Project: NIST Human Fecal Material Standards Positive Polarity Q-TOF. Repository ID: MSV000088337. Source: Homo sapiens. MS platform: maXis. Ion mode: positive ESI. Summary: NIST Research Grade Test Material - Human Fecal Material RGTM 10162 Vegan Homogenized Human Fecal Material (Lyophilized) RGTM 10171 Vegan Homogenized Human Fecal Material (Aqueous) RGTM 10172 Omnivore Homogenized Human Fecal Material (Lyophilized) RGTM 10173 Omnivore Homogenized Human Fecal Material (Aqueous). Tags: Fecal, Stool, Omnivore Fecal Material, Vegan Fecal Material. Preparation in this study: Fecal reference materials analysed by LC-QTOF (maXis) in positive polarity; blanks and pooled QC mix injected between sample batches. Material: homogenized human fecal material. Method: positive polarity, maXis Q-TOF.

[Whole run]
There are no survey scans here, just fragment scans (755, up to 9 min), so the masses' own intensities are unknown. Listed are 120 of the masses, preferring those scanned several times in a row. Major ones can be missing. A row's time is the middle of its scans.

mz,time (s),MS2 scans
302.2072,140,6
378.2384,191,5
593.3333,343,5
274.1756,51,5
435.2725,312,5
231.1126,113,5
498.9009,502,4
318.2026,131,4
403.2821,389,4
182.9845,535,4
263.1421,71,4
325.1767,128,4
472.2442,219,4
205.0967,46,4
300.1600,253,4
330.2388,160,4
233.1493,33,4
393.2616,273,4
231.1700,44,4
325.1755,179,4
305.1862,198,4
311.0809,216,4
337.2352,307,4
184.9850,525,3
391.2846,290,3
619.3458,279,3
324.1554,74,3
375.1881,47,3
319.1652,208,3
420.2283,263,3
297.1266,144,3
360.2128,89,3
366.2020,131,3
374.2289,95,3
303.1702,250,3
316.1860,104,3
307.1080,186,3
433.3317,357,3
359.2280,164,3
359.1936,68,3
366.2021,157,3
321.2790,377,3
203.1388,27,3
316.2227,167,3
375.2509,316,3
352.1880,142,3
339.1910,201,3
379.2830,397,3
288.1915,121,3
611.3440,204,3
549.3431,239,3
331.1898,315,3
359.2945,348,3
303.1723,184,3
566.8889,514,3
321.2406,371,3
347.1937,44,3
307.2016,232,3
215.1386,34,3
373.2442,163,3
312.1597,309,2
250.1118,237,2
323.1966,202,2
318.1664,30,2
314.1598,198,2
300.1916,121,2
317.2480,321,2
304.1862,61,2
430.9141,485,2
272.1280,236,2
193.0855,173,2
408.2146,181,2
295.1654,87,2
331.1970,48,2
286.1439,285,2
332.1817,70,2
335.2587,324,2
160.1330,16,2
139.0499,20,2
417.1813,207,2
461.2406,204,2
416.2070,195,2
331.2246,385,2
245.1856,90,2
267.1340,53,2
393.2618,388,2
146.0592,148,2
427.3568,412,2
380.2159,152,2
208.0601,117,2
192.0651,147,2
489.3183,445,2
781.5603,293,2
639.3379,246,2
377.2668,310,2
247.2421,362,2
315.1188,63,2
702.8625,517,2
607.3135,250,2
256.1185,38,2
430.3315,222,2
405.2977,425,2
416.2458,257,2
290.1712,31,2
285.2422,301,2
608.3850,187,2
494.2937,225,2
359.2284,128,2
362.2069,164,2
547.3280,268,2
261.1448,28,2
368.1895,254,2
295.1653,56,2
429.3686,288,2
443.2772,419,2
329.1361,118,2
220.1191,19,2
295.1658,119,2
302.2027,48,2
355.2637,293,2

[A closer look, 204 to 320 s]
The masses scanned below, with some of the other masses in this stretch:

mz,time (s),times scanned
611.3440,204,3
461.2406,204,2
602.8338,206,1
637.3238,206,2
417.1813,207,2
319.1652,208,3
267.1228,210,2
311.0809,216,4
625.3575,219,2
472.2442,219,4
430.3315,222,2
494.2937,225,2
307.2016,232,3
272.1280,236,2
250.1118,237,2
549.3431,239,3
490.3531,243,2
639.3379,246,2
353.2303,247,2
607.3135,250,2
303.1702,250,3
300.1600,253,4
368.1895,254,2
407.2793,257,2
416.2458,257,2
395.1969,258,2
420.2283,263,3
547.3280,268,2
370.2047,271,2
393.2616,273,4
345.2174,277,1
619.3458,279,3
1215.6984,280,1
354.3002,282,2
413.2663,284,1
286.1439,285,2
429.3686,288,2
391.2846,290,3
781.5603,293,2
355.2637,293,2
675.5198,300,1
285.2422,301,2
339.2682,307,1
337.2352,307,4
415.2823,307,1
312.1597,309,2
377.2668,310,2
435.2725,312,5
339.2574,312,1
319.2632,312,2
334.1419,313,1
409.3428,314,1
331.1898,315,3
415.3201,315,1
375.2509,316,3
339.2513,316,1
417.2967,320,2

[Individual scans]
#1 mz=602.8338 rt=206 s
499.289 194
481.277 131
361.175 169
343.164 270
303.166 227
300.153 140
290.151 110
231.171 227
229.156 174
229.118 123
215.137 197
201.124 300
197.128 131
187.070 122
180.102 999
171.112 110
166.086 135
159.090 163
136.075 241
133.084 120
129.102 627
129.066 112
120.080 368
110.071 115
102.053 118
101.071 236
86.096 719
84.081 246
Small ions: 166.086 C9H12NO2+, 102.053 C4H8NO2+, 101.071 C4H9N2O+, 86.096 C5H12N+, 84.081 C5H10N+. Often a marker: 86.096 (leucine or isoleucine immonium), 84.081 (lysine or pipecolate immonium); isomers are possible.

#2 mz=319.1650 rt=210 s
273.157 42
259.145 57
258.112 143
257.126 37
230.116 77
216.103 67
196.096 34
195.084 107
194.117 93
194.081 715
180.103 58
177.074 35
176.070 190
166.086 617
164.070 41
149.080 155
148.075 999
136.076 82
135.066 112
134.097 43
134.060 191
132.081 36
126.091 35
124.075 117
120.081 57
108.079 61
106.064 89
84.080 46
Ion C17H23N2O4+, likely [M+H]+ of C17H22N2O4; structure open. (p = 0.85).
Peaks: 84.080: C5H10N+; 106.064: C7H8N+; 108.079: C7H10N+; 124.075: C7H10NO+; 134.060: C8H8NO+; 135.066: C8H9NO+•; 136.076: C8H10NO+; 148.075: C9H10NO+; 164.070: C9H10NO2+; 166.086: C9H12NO2+; 176.070: C10H10NO2+; 194.081: C10H12NO3+; 194.117: C11H16NO2+; 230.116: C14H16NO2+; 258.112: C15H16NO3+; 273.157: C16H21N2O2+

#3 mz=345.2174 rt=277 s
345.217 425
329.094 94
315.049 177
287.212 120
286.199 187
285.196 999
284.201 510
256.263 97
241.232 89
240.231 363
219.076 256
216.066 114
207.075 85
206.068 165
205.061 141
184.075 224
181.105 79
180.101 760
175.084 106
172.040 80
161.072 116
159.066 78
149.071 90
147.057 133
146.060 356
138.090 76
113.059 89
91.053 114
C20H29N2O3+ fits the precursor's mass; [M+H]+ of C20H28N2O3. Structure not assigned.
Peaks: 91.053: C7H7+; 113.059: C6H9O2+; 138.090: C8H12NO+; 146.060: C9H8NO+; 149.071: C8H9N2O+; 180.101: C10H14NO2+; 184.075: C12H10NO+; 205.061: C10H9N2O3+; 206.068: C10H10N2O3+•; 207.075: C10H11N2O3+; 216.066: C12H10NO3+; 219.076: C11H11N2O3+; 284.201: C19H26NO+; 285.196: C18H25N2O+; 287.212: C18H27N2O+; 345.217: C20H29N2O3+ (precursor)

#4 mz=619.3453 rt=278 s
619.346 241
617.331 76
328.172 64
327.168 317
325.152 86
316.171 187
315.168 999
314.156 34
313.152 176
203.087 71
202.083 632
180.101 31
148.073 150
Likely Stercobilinogen, CCC1C(=O)NC(Cc2[nH]c(Cc3[nH]c(CC4NC(=O)C(C)C4CC)c(C)c3CCC(=O)O)c(CCC(=O)O)c2C)C1C (C33H48N4O6, [M+Na]+). (p = 0.76).
Candidates for C33H48N4O6 [M+Na]+, with the chance of each: 76% Stercobilinogen, CCC1C(=O)NC(Cc2[nH]c(Cc3[nH]c(CC4NC(=O)C(C)C4CC)c(C)c3CCC(=O)O)c(CCC(=O)O)c2C)C1C; 24% not listed
Peaks: 148.073: C7H11NNaO+; 202.083: C10H13NNaO2+; 619.346: C33H48N4NaO6+ (precursor)

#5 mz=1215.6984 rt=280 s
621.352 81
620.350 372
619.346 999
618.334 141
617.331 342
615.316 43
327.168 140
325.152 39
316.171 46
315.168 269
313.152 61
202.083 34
Elutes with scan 4, and the two masses fit one molecule, C33H48N4O6, as [M+Na]+ there and [2M+Na]+ here. So this ion is probably C66H96N8NaO12+.

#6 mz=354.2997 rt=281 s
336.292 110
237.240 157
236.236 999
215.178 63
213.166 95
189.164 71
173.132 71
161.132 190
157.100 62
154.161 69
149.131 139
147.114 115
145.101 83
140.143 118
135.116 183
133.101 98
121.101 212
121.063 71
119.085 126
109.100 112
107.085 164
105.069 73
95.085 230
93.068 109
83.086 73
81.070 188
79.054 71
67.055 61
Ion C21H40NO3+, likely [M+H]+ of C21H39NO3; structure open. (p = 0.78).
Peaks: 67.055: C5H7+; 79.054: C6H7+; 81.070: C6H9+; 95.085: C7H11+; 105.069: C8H9+; 107.085: C8H11+; 109.100: C8H13+; 119.085: C9H11+; 121.101: C9H13+; 133.101: C10H13+; 135.116: C10H15+; 140.143: C9H18N+; 145.101: C11H13+; 149.131: C11H17+; 157.100: C12H13+; 161.132: C12H17+; 173.132: C13H17+; 189.164: C14H21+; 236.236: C16H30N+

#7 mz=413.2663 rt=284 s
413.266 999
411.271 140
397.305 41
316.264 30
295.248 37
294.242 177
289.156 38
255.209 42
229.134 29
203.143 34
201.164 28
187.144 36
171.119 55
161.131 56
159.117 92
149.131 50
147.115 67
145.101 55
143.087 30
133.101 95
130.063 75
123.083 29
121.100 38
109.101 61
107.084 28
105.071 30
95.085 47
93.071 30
Ion formula probably C26H37O4+. This scan alone may not settle the call.

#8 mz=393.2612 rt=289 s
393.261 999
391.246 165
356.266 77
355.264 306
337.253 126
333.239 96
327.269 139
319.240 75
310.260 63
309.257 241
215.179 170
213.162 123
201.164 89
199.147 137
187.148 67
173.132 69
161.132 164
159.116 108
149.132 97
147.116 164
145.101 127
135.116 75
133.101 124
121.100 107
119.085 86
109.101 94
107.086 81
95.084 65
Ion formula probably C21H38NaO5+. (p = 0.50).
Peaks: 95.084: C7H11+; 107.086: C8H11+; 109.101: C8H13+; 119.085: C9H11+; 121.100: C9H13+; 133.101: C10H13+; 135.116: C10H15+; 145.101: C11H13+; 147.116: C11H15+; 149.132: C11H17+; 159.116: C12H15+; 161.132: C12H17+; 173.132: C13H17+; 187.148: C14H19+; 199.147: C15H19+; 201.164: C15H21+; 213.162: C16H21+; 215.179: C16H23+; 333.239: C19H34NaO3+; 393.261: C21H38NaO5+ (precursor)

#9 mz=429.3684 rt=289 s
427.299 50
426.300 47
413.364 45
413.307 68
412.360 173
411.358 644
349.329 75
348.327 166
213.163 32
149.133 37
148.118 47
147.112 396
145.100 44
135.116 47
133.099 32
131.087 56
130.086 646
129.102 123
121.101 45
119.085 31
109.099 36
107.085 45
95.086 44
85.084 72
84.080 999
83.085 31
Tentatively 6-amino-2-(12-hydroxyoctadecanoylamino)hexanoic acid, CCCCCCC(O)CCCCCCCCCCC(=O)NC(CCCCN)C(=O)O or a related isomer (C24H48N2O4, [M+H]+). (p = 0.52). Class: Carboxylic acids and derivatives.
Candidates for C24H48N2O4 [M+H]+, with the chance of each: 26% 6-amino-2-(12-hydroxyoctadecanoylamino)hexanoic acid, CCCCCCC(O)CCCCCCCCCCC(=O)NC(CCCCN)C(=O)O; 3% CCCCCCC(O)CCCCCCCCCCC(=O)NCCCCC(N)C(=O)O (in silico); 71% not listed
Peaks: 84.080: C5H10N+; 107.085: C8H11+; 121.101: C9H13+; 129.102: C6H13N2O+; 130.086: C6H12NO2+; 135.116: C10H15+; 145.100: C11H13+; 147.112: C6H15N2O2+; 348.327: C23H42NO+; 411.358: C24H47N2O3+

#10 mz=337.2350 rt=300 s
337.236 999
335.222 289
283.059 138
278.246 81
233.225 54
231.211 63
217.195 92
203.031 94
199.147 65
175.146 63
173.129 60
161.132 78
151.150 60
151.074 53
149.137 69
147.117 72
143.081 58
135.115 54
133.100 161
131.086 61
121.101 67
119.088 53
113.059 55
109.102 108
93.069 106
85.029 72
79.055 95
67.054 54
Small ions: 161.132 C12H17+, 147.117 C11H15+, 133.100 C10H13+, 131.086 C10H11+, 121.101 C9H13+, 109.102 C8H13+, 93.069 C7H9+, 79.055 C6H7+, 67.054 C5H7+.

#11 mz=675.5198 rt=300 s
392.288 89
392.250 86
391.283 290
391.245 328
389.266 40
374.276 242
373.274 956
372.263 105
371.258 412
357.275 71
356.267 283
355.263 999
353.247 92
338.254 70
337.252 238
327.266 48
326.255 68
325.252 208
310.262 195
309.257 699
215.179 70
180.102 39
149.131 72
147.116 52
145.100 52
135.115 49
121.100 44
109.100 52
Small ions: 149.131 C11H17+, 147.116 C11H15+, 145.100 C11H13+.

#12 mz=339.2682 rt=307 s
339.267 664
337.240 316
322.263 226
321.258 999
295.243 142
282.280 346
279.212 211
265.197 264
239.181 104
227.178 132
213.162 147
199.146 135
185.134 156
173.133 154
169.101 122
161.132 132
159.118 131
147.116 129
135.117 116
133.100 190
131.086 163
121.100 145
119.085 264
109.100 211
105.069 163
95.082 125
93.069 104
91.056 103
Ion formula probably C24H35O+. (p = 0.55).
Candidates for C24H34O [M+H]+, with the chance of each: 15% CC12CCC3C(CCC4CC(=C5C=CC=C5)CCC43C)C1CCC2O; 3% CC(=O)C1CCC2C3CCC4CC(=C5C=C5)CCC4(C)C3CCC12C; 82% not listed
Peaks: 93.069: C7H9+; 105.069: C8H9+; 109.100: C8H13+; 119.085: C9H11+; 121.100: C9H13+; 131.086: C10H11+; 133.100: C10H13+; 147.116: C11H15+; 161.132: C12H17+; 169.101: C13H13+; 199.146: C15H19+; 213.162: C16H21+; 227.178: C17H23+; 321.258: C24H33+; 339.267: C24H35O+ (precursor)

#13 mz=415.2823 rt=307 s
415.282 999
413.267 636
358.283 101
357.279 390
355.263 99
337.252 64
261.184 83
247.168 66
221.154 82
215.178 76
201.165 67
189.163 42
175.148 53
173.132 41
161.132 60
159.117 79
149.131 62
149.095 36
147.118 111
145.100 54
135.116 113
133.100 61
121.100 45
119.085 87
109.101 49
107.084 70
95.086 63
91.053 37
Composition C24H40NaO4+; not identified further. (p = 1.00). Class: Steroids and steroid derivatives.
Peaks: 91.053: C7H7+; 95.086: C7H11+; 107.084: C8H11+; 109.101: C8H13+; 119.085: C9H11+; 121.100: C9H13+; 133.100: C10H13+; 135.116: C10H15+; 145.100: C11H13+; 149.095: C10H13O+; 149.131: C11H17+; 159.117: C12H15+; 161.132: C12H17+; 173.132: C13H17+; 175.148: C13H19+; 189.163: C14H21+; 215.178: C16H23+; 247.168: C16H23O2+; 261.184: C17H25O2+; 337.252: C24H33O+; 355.263: C24H35O2+; 357.279: C24H37O2+; 415.282: C24H40NaO4+ (precursor)

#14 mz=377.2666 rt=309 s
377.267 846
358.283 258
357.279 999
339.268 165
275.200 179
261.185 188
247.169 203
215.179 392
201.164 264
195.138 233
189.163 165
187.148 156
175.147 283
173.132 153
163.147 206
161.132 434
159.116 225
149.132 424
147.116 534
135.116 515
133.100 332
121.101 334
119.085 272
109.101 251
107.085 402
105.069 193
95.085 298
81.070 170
Ion formula probably C23H37O4+. (p = 0.79).
Peaks: 81.070: C6H9+; 95.085: C7H11+; 105.069: C8H9+; 107.085: C8H11+; 109.101: C8H13+; 119.085: C9H11+; 121.101: C9H13+; 133.100: C10H13+; 135.116: C10H15+; 147.116: C11H15+; 149.132: C11H17+; 159.116: C12H15+; 161.132: C12H17+; 163.147: C12H19+; 173.132: C13H17+; 175.147: C13H19+; 187.148: C14H19+; 189.163: C14H21+; 195.138: C12H19O2+; 201.164: C15H21+; 215.179: C16H23+; 247.169: C16H23O2+; 261.185: C17H25O2+; 275.200: C18H27O2+; 377.267: C23H37O4+ (precursor)

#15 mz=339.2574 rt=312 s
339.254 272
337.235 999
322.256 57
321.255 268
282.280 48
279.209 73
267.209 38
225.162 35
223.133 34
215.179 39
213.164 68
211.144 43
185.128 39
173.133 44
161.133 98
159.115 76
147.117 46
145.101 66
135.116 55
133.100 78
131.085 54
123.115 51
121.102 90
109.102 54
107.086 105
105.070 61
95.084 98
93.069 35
Small ions: 161.133 C12H17+, 135.116 C10H15+, 131.085 C10H11+, 107.086 C8H11+, 105.070 C8H9+.

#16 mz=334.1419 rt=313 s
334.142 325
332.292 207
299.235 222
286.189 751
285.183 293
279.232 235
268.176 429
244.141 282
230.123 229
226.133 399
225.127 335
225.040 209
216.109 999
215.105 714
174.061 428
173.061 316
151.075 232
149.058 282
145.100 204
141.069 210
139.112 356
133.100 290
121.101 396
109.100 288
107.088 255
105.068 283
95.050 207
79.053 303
Composition C19H21NNaO3+; not identified further. Another ion of the same compound would help confirm this.

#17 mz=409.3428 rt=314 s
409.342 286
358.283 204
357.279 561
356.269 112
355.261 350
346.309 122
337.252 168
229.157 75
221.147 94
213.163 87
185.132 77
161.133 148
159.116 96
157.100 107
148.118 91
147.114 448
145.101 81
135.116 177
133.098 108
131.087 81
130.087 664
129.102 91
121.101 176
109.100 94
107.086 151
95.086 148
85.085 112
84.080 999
A weak lead: FA 18:2 amide of lysine, C24H44N2O3, [M+H]+.

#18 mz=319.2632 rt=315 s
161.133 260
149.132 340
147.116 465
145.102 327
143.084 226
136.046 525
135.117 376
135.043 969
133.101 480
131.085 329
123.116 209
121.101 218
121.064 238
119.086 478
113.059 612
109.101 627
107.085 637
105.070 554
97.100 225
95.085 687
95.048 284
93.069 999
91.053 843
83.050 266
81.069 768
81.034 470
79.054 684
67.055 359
Ion C21H35O2+, likely [M+H]+ of C21H34O2; structure open. (p = 0.72).
Candidates for C21H34O2 [M+H]+, with the chance of each: 11% 3alpha-hydroxy-5alpha-pregnan-20-one, CC(=O)C1CCC2C3CCC4CC(O)CCC4(C)C3CCC12C; 89% not listed
Peaks: 79.054: C6H7+; 81.034: C5H5O+; 81.069: C6H9+; 83.050: C5H7O+; 91.053: C7H7+; 93.069: C7H9+; 95.048: C6H7O+; 95.085: C7H11+; 97.100: C7H13+; 105.070: C8H9+; 107.085: C8H11+; 109.101: C8H13+; 113.059: C6H9O2+; 119.086: C9H11+; 121.064: C8H9O+; 121.101: C9H13+; 123.116: C9H15+; 131.085: C10H11+; 133.101: C10H13+; 135.043: C8H7O2+; 135.117: C10H15+; 143.084: C11H11+; 147.116: C11H15+; 149.132: C11H17+; 161.133: C12H17+

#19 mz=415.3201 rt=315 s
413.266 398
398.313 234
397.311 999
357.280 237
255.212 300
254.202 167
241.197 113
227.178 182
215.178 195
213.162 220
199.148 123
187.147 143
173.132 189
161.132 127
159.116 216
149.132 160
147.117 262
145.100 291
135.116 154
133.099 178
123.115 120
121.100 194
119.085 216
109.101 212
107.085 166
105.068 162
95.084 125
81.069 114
Likely trihydroxycholestanoic acid, CC(CCCC(C)C1CCC2C3C(O)CC4CC(O)CCC4(C)C3CC(O)C12C)C(=O)O or a close isomer (C27H46O5, [M+H-2H2O]+). (p = 0.82).
Candidates for C27H46O5 [M+H-2H2O]+, with the chance of each: 21% trihydroxycholestanoic acid, CC(CCCC(C)C1CCC2C3C(O)CC4CC(O)CCC4(C)C3CC(O)C12C)C(=O)O; 6% CC(CCCC(C)C1CC(O)C2C3C(O)CC4CC(O)CCC4(C)C3CCC12C)C(=O)O; 4% CCC1C(O)C2C(CC(O)C3(C)C(C(C)CC(C)C(=O)O)CCC23)C2(C)CCC(O)CC12; 69% not listed
Peaks: 81.069: C6H9+; 95.084: C7H11+; 105.068: C8H9+; 107.085: C8H11+; 109.101: C8H13+; 119.085: C9H11+; 121.100: C9H13+; 123.115: C9H15+; 135.116: C10H15+; 145.100: C11H13+; 147.117: C11H15+; 149.132: C11H17+; 159.116: C12H15+; 161.132: C12H17+; 173.132: C13H17+; 187.147: C14H19+; 199.148: C15H19+; 213.162: C16H21+; 215.178: C16H23+; 227.178: C17H23+; 254.202: C19H26+•; 397.311: C27H41O2+

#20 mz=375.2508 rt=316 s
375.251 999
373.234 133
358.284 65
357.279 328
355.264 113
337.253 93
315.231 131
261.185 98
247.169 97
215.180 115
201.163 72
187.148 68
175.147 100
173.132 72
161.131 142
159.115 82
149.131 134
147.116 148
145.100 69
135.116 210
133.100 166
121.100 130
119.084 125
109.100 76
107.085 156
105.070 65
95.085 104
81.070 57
Ion formula probably C23H35O4+. (p = 0.78).
Peaks: 81.070: C6H9+; 95.085: C7H11+; 105.070: C8H9+; 107.085: C8H11+; 109.100: C8H13+; 119.084: C9H11+; 121.100: C9H13+; 133.100: C10H13+; 135.116: C10H15+; 145.100: C11H13+; 147.116: C11H15+; 149.131: C11H17+; 159.115: C12H15+; 161.131: C12H17+; 173.132: C13H17+; 175.147: C13H19+; 187.148: C14H19+; 201.163: C15H21+; 215.180: C16H23+; 247.169: C16H23O2+; 261.185: C17H25O2+; 315.231: C21H31O2+; 375.251: C23H35O4+ (precursor)

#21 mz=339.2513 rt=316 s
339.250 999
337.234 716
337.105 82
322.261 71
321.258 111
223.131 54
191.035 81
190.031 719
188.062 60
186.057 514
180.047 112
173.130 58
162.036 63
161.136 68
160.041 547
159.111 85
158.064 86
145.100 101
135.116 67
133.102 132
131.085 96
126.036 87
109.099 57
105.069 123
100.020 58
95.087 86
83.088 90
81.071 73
Ion formula probably C20H35O4+. This scan alone may not settle the call.

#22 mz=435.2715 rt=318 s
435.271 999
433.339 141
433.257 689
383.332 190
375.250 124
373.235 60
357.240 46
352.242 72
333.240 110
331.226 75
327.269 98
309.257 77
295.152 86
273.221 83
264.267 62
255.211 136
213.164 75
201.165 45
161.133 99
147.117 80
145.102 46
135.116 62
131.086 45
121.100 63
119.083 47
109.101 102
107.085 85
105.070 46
Ion formula probably C25H39O6+. This scan alone may not settle the call.

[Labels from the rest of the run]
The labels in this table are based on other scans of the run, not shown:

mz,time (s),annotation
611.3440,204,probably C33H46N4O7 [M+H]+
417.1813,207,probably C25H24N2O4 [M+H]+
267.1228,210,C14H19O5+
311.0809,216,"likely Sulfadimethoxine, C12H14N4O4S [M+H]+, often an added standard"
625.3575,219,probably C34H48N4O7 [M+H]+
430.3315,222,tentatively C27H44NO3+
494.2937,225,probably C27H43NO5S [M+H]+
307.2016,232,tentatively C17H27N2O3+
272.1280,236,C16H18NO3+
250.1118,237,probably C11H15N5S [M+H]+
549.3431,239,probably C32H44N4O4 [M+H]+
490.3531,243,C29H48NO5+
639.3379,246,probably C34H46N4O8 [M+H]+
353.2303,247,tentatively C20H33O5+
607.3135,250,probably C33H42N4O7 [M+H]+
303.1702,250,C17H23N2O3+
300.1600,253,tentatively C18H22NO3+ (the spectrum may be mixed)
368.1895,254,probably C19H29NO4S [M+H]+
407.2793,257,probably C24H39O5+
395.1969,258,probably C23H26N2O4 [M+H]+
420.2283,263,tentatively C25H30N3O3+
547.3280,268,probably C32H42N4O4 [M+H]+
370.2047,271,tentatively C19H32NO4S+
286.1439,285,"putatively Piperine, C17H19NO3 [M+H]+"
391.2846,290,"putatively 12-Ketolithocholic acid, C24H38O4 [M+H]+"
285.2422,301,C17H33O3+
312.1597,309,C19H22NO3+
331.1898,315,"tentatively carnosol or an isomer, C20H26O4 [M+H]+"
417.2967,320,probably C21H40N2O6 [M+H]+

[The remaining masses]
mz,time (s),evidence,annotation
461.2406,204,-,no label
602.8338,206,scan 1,no label
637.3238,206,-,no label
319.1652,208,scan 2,probably C17H22N2O4 [M+H]+
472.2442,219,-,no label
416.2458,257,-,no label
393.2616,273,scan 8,tentatively C21H38NaO5+
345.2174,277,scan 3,probably C20H28N2O3 [M+H]+
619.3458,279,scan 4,"likely Stercobilinogen, C33H48N4O6 [M+Na]+"
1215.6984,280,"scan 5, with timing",probably [2M+Na]+ of the molecule that gives 619.3458 (likely Stercobilinogen)
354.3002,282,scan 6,probably C21H39NO3 [M+H]+
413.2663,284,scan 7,tentatively C26H37O4+
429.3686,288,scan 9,"tentatively 6-amino-2-(12-hydroxyoctadecanoylamino)hexanoic acid or an isomer, C24H48N2O4 [M+H]+"
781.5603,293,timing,probably [2M+H]+ of the molecule that gives 391.2846 (putatively 12-Ketolithocholic acid)
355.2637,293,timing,probably [M+H-2H2O]+ of the molecule that gives 391.2846 (putatively 12-Ketolithocholic acid)
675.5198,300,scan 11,no label
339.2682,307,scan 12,tentatively C24H35O+
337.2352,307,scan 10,no label
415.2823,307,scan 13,C24H40NaO4+
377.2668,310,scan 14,tentatively C23H37O4+
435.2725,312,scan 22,tentatively C25H39O6+
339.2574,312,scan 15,no label
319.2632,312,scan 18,probably C21H34O2 [M+H]+
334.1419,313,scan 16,probably C19H21NNaO3+
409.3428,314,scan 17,"tentatively FA 18:2 amide of lysine, C24H44N2O3 [M+H]+"
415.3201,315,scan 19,"likely trihydroxycholestanoic acid or an isomer, C27H46O5 [M+H-2H2O]+"
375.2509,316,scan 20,tentatively C23H35O4+
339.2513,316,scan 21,tentatively C20H35O4+

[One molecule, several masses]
- At 279 s, 2 masses probably come from one molecule, likely Stercobilinogen (C33H48N4O6): 619.3458 [M+Na]+ and 1215.6984 [2M+Na]+.
- At 290 s, 3 masses probably come from one molecule, putatively 12-Ketolithocholic acid (C24H38O4): 391.2846 [M+H]+, 355.2637 [M+H-2H2O]+ and 781.5603 [2M+H]+.